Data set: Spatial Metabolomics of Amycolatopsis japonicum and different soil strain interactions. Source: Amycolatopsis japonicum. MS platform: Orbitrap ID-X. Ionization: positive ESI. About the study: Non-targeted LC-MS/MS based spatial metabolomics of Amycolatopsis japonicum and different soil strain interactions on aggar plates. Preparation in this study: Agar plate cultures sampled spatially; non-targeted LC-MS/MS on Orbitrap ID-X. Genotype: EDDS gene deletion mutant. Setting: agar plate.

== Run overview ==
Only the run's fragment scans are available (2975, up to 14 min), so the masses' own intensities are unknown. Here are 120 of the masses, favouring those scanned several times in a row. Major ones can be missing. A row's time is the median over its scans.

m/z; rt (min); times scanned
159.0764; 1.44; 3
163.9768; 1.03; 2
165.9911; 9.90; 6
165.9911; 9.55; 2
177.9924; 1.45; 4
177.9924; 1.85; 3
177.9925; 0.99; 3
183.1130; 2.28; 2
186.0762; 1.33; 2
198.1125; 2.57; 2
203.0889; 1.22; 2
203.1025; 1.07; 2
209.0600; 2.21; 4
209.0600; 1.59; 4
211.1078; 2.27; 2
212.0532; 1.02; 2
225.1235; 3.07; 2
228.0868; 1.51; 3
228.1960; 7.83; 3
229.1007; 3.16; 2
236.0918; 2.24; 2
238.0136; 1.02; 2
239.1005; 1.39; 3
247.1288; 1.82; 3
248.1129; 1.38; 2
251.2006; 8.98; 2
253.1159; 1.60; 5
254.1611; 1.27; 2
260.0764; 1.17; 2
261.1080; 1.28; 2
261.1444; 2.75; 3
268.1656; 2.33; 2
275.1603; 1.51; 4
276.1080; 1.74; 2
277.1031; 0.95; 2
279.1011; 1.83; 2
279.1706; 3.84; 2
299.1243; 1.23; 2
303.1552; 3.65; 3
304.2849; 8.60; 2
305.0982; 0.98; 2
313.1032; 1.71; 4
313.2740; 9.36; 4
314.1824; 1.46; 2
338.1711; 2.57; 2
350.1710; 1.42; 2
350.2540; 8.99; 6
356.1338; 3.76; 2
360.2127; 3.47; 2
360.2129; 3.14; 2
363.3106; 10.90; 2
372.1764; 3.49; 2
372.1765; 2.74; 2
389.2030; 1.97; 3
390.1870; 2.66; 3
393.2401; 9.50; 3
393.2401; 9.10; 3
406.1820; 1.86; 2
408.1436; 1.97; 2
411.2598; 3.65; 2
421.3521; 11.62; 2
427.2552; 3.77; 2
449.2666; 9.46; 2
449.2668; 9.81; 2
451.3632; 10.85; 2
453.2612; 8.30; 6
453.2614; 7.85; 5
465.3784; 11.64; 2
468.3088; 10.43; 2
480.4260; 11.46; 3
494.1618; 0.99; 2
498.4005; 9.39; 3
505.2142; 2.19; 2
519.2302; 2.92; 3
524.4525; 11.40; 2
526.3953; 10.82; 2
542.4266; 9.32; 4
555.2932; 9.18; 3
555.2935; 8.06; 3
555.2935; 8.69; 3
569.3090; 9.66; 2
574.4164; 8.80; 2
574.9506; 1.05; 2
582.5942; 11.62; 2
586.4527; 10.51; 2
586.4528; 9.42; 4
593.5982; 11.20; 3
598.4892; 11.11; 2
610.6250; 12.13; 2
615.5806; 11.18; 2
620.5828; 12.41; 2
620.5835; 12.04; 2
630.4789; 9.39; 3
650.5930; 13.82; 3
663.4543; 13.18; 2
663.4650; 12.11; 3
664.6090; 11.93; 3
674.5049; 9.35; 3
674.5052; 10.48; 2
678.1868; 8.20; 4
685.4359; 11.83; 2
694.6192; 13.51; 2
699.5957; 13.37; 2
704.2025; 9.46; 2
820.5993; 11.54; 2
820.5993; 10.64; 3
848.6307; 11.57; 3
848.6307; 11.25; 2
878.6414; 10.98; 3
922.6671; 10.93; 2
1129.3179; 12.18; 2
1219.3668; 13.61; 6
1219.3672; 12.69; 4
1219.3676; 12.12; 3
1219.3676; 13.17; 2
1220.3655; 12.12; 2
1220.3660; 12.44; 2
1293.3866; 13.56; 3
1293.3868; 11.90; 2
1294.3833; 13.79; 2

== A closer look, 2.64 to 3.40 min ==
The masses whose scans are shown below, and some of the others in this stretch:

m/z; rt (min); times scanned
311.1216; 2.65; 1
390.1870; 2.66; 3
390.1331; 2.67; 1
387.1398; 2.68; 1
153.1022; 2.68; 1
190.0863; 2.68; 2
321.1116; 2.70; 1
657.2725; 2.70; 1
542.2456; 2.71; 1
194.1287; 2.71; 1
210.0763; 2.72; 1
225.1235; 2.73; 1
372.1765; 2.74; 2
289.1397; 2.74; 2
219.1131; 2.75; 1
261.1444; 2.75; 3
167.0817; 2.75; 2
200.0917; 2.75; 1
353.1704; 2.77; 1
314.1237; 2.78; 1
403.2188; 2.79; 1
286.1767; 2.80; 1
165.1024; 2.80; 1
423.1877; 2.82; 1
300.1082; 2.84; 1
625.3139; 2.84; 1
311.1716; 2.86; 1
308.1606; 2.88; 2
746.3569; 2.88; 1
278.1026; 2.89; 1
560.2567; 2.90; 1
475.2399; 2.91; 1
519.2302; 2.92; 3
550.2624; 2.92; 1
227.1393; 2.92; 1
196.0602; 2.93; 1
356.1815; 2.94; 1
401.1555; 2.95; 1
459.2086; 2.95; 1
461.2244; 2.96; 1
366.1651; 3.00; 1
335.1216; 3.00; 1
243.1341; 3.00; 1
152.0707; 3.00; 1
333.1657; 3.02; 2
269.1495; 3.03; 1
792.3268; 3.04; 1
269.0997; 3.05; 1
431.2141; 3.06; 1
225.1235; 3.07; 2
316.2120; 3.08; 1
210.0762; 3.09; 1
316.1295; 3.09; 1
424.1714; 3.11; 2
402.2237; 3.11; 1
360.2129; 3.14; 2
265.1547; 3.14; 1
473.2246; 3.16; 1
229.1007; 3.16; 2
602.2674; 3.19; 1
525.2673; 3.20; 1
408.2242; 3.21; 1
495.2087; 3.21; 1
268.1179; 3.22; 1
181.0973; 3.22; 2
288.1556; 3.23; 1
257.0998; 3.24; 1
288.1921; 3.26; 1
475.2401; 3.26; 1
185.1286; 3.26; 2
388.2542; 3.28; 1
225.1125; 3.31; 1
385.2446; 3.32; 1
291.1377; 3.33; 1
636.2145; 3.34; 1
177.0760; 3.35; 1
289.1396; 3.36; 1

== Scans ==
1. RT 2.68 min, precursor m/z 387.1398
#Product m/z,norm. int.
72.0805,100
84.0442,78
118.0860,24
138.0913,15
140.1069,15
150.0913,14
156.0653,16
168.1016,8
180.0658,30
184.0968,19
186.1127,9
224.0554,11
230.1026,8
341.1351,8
Likely formula C16H22N2O9 ([M+H]+, ion C16H23N2O9+). Class: Carboxylic acids and derivatives.

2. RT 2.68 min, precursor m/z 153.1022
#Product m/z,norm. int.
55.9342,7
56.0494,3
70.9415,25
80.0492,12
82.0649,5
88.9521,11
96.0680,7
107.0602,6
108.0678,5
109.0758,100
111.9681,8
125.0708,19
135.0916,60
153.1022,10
Ion formula C8H13N2O+; adduct and structure open. Class: Diazines.

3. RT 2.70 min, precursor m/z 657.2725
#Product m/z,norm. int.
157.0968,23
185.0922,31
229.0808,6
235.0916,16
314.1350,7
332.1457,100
Ion formula C27H41N6O13+; adduct and structure open. Class: Peptidomimetics.

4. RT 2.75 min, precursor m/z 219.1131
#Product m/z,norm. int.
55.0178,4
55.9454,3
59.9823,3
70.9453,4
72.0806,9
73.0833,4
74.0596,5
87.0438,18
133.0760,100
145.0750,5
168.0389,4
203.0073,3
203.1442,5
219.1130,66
Ion formula C12H15N2O2+; adduct and structure open.

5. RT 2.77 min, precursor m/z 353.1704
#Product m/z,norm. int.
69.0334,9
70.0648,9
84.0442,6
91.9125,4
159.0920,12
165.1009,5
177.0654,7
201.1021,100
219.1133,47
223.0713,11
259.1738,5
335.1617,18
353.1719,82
Likely formula C17H24N2O6 ([M+H]+, ion C17H25N2O6+).

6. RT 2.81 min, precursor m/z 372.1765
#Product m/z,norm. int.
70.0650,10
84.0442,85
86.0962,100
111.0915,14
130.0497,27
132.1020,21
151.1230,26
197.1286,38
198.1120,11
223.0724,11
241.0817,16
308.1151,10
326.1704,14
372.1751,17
Ion formula C16H26N3O7+; adduct and structure open. Class: Carboxylic acids and derivatives.

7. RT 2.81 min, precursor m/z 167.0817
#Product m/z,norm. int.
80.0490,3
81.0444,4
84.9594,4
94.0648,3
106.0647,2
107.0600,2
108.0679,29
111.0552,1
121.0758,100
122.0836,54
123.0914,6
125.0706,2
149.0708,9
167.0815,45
Ion formula C8H11N2O2+; adduct and structure open. Possibly formed in the source.

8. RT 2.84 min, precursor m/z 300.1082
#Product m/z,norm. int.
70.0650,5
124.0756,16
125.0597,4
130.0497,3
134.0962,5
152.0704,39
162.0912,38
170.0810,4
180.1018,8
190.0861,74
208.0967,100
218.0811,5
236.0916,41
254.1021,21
Likely formula C13H17NO7 ([M+H]+, ion C13H18NO7+). Class: Carboxylic acids and derivatives.

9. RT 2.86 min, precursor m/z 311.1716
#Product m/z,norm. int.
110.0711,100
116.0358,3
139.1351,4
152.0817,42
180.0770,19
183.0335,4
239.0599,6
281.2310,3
Likely formula C14H22N4O4 ([M+H]+, ion C14H23N4O4+). Class: Carboxylic acids and derivatives.

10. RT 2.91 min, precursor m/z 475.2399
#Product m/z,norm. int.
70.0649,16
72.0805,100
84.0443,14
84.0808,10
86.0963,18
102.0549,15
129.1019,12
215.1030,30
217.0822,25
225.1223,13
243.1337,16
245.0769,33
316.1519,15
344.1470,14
Likely formula C20H34N4O9 ([M+H]+, ion C20H35N4O9+).
Ranked candidates for C20H34N4O9 [M+H]+: CC(C)CC(NC(=O)C(CCC(=O)O)NC(=O)C(CC(=O)O)NC(=O)C(N)C(C)C)C(=O)O (in silico) (5%); CCC(C)C(NC(=O)C(CCC(=O)O)NC(=O)C(CC(=O)O)NC(=O)C(N)C(C)C)C(=O)O (in silico) (5%); something else (90%)

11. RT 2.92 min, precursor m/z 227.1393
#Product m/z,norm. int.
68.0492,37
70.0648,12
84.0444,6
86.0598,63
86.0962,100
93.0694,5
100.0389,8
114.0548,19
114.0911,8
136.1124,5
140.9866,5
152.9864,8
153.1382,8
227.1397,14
[M+H]+ of C11H18N2O3. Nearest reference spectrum cyclo(L-Leu-L-4-Hyp), CC(C)CC1NC(=O)C2CC(O)CN2C1=O; the fit is partial, so an isomer is as likely. Belongs to Carboxylic acids and derivatives.

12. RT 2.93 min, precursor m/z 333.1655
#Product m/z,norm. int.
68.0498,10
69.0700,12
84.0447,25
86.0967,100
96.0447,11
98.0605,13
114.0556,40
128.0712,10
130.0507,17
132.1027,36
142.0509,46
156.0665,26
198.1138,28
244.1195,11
Tentative composition C14H25N2O7+. A better scan would help confirm this.

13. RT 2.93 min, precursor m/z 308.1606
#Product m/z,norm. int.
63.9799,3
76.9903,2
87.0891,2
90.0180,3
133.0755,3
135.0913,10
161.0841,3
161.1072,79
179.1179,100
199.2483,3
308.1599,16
Tentative composition C15H22N3O4+.

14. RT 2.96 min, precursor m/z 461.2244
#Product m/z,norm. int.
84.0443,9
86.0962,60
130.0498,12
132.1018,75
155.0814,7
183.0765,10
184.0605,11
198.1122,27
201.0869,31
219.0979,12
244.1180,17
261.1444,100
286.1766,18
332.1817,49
Likely formula C19H32N4O9 ([M+H]+, ion C19H33N4O9+). Class: Carboxylic acids and derivatives.

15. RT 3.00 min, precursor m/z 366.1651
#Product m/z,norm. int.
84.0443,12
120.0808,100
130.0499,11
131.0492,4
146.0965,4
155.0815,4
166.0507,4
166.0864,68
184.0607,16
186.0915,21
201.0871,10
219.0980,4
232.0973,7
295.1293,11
Likely formula C17H23N3O6 ([M+H]+, ion C17H24N3O6+). Class: Carboxylic acids and derivatives.
Ranked candidates for C17H23N3O6 [M+H]+: CC(N)C(=O)NC(CCC(=O)NC(Cc1ccccc1)C(=O)O)C(=O)O (in silico) (22%); something else (78%)

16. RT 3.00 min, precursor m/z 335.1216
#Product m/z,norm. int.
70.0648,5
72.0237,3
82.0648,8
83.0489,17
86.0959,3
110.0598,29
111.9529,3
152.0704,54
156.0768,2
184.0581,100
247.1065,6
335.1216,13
Tentative composition C14H18F3N2O4+.

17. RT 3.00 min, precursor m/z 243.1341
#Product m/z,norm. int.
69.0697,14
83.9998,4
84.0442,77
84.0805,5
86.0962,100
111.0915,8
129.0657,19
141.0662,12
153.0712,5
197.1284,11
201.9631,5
Likely formula C11H18N2O4 ([M+H]+, ion C11H19N2O4+). Class: Carboxylic acids and derivatives.
Ranked candidates for C11H18N2O4 [M+H]+: 3-(5-butan-2-yl-3,6-dioxopiperazin-2-yl)propanoic acid, CCC(C)C1NC(=O)C(CCC(=O)O)NC1=O (7%); PyroglutamylIsoleucine, CCC(C)C(NC(=O)C1CCC(=O)N1)C(=O)O (6%); Pyroglutamylleucine, CC(C)CC(NC(=O)C1CCC(=O)N1)C(=O)O (5%); something else (82%)

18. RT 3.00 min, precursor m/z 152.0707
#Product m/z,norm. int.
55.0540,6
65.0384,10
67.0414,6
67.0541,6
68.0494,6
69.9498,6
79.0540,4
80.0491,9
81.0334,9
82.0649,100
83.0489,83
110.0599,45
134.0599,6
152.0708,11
Ion formula C8H10NO2+; adduct and structure open. Class: Furans.

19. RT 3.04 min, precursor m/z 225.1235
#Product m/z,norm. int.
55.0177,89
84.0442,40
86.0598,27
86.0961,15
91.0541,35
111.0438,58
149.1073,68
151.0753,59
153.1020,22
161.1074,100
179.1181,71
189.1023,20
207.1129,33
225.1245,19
Likely formula C11H16N2O3 ([M+H]+, ion C11H17N2O3+).

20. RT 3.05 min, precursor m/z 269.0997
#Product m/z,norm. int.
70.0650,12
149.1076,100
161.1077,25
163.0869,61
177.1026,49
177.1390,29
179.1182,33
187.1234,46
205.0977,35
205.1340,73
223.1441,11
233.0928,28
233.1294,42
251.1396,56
Small ions: 161.1077 C10H13N2+, 149.1076 C9H13N2+, 70.0650 C4H8N+.

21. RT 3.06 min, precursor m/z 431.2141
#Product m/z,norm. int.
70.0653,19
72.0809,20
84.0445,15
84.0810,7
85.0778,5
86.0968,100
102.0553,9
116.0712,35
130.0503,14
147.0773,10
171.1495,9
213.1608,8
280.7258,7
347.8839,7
Small ions: 102.0553 C4H8NO2+, 86.0968 C5H12N+, 84.0445 C4H6NO+, 72.0809 C4H10N+, 70.0653 C4H8N+.

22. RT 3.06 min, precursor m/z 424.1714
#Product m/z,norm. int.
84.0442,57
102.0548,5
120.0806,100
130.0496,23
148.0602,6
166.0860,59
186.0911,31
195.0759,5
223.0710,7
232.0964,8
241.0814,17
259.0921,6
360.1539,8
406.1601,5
Likely formula C19H25N3O8 ([M+H]+, ion C19H26N3O8+). Class: Carboxylic acids and derivatives.
Ranked candidates for C19H25N3O8 [M+H]+: NC(CCC(=O)O)C(=O)NC(CCC(=O)NC(Cc1ccccc1)C(=O)O)C(=O)O (8%); NC(CCC(=O)NC(Cc1ccccc1)C(=O)O)C(=O)NC(CCC(=O)O)C(=O)O (in silico) (3%); something else (89%)

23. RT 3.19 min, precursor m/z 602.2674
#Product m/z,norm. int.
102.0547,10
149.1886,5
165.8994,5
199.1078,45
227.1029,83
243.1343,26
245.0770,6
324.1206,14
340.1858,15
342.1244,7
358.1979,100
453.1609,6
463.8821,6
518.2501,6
Likely formula C25H39N5O12 ([M+H]+, ion C25H40N5O12+). Class: Polypeptides.

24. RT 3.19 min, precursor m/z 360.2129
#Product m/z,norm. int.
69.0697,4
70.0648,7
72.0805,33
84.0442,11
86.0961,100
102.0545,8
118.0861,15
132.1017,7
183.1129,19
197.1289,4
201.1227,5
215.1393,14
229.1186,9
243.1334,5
Likely formula C16H29N3O6 ([M+H]+, ion C16H30N3O6+).
Ranked candidates for C16H29N3O6 [M+H]+: Ile-Glu-Val, CCC(C)C(N)C(=O)NC(CCC(=O)O)C(=O)NC(C(=O)O)C(C)C (43%); Leu-Glu-Val, CC(C)CC(N)C(=O)NC(CCC(=O)O)C(=O)NC(C(=O)O)C(C)C (9%); something else (48%)

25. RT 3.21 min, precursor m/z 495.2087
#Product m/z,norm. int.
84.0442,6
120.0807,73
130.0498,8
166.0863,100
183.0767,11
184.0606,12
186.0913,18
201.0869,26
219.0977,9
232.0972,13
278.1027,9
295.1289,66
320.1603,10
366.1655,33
Likely formula C22H30N4O9 ([M+H]+, ion C22H31N4O9+). Class: Carboxylic acids and derivatives.
Ranked candidates for C22H30N4O9 [M+H]+: CC(NC(=O)CCC(N)C(=O)O)C(=O)NC(CCC(=O)NC(Cc1ccccc1)C(=O)O)C(=O)O (in silico) (13%); something else (87%)

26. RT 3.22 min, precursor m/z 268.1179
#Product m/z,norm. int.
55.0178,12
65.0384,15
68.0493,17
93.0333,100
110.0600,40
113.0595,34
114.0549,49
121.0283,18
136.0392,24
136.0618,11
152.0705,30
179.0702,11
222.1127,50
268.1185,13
Likely formula C13H17NO5 ([M+H]+, ion C13H18NO5+).
Ranked candidates for C13H17NO5 [M+H]+: CCCc1cc(O)c(C2CCC(C(=O)O)N2)c(=O)o1 (in silico) (11%); something else (89%)

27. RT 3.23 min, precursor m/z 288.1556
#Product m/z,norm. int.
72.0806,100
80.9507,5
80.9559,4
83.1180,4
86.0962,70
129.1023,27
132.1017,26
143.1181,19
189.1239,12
Likely formula C12H21N3O5 ([M+H]+, ion C12H22N3O5+).

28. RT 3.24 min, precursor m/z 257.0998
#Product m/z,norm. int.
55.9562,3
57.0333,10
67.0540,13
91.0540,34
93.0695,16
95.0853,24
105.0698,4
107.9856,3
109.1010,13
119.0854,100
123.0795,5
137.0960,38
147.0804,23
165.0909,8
Ranked ion formulas (unconfirmed): C16H17OS+, score 0.67; C10H18NaO6+, score 0.32. Small ions: 119.0854 C9H11+, 95.0853 C7H11+, 93.0695 C7H9+, 91.0540 C7H7+, 67.0540 C5H7+.

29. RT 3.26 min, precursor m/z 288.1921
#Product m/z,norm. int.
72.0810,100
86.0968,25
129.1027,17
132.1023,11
Likely formula C13H25N3O4 ([M+H]+, ion C13H26N3O4+).
Ranked candidates for C13H25N3O4 [M+H]+: Val-Gly-Ile, CCC(C)C(NC(=O)CNC(=O)C(N)C(C)C)C(=O)O (28%); Gly-Val-Ile, CCC(C)C(NC(=O)C(NC(=O)CN)C(C)C)C(=O)O (9%); Val-Gly-Leu, CC(C)CC(NC(=O)CNC(=O)C(N)C(C)C)C(=O)O (4%); something else (59%)

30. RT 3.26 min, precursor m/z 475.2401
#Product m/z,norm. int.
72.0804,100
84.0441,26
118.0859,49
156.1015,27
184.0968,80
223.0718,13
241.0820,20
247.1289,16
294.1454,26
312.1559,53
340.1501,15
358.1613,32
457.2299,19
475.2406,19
Likely formula C20H34N4O9 ([M+H]+, ion C20H35N4O9+). Class: Carboxylic acids and derivatives.
Ranked candidates for C20H34N4O9 [M+H]+: CC(C)C(NC(=O)CCC(N)C(=O)NC(CCC(=O)NC(C(=O)O)C(C)C)C(=O)O)C(=O)O (in silico) (15%); something else (85%)

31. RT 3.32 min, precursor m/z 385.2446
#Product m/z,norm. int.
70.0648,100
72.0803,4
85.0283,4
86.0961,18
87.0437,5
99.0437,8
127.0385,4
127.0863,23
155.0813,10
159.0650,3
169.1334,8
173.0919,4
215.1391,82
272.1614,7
Likely formula C18H32N4O5 ([M+H]+, ion C18H33N4O5+). Class: Polypeptides.
Ranked candidates for C18H32N4O5 [M+H]+: CC(C)CC(N)C(=O)NCC(=O)N1CCCC1C(=O)NC(C(=O)O)C(C)C (in silico) (11%); CCC(C)C(N)C(=O)NCC(=O)N1CCCC1C(=O)NC(C(=O)O)C(C)C (in silico) (9%); something else (80%)

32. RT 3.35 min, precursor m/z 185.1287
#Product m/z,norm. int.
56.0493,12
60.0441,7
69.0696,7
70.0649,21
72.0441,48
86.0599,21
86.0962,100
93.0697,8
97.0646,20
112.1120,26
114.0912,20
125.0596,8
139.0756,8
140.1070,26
Ion formula C9H17N2O2+; adduct and structure open. Class: Carboxylic acids and derivatives.
Ranked candidates for C9H16N2O2 [M+H]+: 3-methyl-6-(2-methylpropyl)piperazine-2,5-dione, CC(C)CC1NC(=O)C(C)NC1=O (16%); something else (84%)

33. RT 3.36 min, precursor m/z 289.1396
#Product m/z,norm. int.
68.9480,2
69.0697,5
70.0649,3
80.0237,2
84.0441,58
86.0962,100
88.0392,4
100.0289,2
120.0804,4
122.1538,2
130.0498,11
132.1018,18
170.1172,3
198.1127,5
Likely formula C12H20N2O6 ([M+H]+, ion C12H21N2O6+). Class: Carboxylic acids and derivatives.

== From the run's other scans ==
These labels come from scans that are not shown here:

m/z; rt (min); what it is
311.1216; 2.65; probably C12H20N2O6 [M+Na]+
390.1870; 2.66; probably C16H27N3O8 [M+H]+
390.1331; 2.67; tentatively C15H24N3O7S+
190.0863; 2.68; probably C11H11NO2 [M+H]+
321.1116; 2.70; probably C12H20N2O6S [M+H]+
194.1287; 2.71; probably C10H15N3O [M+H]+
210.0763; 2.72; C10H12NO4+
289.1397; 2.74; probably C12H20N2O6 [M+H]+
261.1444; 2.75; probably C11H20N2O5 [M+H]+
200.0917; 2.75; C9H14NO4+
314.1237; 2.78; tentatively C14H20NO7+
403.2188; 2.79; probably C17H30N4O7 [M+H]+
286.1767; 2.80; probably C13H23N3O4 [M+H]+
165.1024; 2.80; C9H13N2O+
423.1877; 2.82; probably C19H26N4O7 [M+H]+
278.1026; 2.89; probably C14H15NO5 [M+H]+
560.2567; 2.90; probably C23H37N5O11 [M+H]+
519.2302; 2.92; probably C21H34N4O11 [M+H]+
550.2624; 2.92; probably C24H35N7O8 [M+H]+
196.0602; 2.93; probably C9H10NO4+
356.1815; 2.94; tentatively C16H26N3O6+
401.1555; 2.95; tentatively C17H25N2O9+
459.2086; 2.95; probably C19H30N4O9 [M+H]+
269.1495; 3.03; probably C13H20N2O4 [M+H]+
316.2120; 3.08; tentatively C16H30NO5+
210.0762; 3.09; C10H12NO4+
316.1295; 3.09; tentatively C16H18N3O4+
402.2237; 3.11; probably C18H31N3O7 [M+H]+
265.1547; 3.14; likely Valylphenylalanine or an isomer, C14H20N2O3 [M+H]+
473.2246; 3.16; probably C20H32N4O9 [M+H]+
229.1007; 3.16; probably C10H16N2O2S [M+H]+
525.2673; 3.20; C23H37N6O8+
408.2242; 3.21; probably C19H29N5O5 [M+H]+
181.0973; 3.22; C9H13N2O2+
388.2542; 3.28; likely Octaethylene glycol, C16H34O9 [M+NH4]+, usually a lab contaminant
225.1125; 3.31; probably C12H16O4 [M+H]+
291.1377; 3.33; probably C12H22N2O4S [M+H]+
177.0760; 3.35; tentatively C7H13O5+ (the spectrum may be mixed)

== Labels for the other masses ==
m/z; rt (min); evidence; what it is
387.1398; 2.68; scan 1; probably C16H22N2O9 [M+H]+
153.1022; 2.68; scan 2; C8H13N2O+
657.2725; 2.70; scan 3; C27H41N6O13+
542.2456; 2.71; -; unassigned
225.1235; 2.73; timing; probably [M+H-2H2O]+ of the molecule that gives 261.1444 (C11H20N2O5)
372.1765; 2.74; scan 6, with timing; probably [M+H-H2O]+ of the molecule that gives 390.1870 (C16H27N3O8)
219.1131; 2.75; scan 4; C12H15N2O2+
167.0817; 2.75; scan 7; C8H11N2O2+
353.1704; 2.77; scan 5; probably C17H24N2O6 [M+H]+
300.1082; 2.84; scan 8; probably C13H17NO7 [M+H]+
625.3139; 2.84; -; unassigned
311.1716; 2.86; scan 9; probably C14H22N4O4 [M+H]+
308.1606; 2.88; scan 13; tentatively C15H22N3O4+
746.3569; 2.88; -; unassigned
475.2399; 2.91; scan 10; probably C20H34N4O9 [M+H]+
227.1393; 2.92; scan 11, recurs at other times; tentatively cyclo(L-Leu-L-4-Hyp) or an isomer, C11H18N2O3 [M+H]+ (perhaps background, or a peak's tail)
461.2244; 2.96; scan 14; probably C19H32N4O9 [M+H]+
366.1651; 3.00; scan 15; probably C17H23N3O6 [M+H]+
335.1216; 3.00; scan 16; tentatively C14H18F3N2O4+
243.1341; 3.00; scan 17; probably C11H18N2O4 [M+H]+
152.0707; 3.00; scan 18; C8H10NO2+
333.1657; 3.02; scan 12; tentatively C14H25N2O7+
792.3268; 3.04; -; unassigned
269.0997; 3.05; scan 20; unassigned
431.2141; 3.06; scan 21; unassigned
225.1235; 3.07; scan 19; probably C11H16N2O3 [M+H]+
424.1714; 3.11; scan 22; probably C19H25N3O8 [M+H]+
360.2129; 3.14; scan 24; probably C16H29N3O6 [M+H]+
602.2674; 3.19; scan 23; probably C25H39N5O12 [M+H]+
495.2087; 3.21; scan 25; probably C22H30N4O9 [M+H]+
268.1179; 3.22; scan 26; probably C13H17NO5 [M+H]+
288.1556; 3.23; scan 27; probably C12H21N3O5 [M+H]+
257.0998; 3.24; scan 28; unassigned
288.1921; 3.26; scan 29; probably C13H25N3O4 [M+H]+
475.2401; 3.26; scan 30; probably C20H34N4O9 [M+H]+
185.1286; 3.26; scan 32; C9H17N2O2+
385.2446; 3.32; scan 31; probably C18H32N4O5 [M+H]+
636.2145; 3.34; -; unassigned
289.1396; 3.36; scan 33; probably C12H20N2O6 [M+H]+

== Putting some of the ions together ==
- At 2.66 min, 2 masses probably come from one molecule, C16H27N3O8: 390.1870 [M+H]+ and 372.1765 [M+H-H2O]+.
- At 2.75 min, 2 masses probably come from one molecule, C11H20N2O5: 261.1444 [M+H]+ and 225.1235 [M+H-2H2O]+.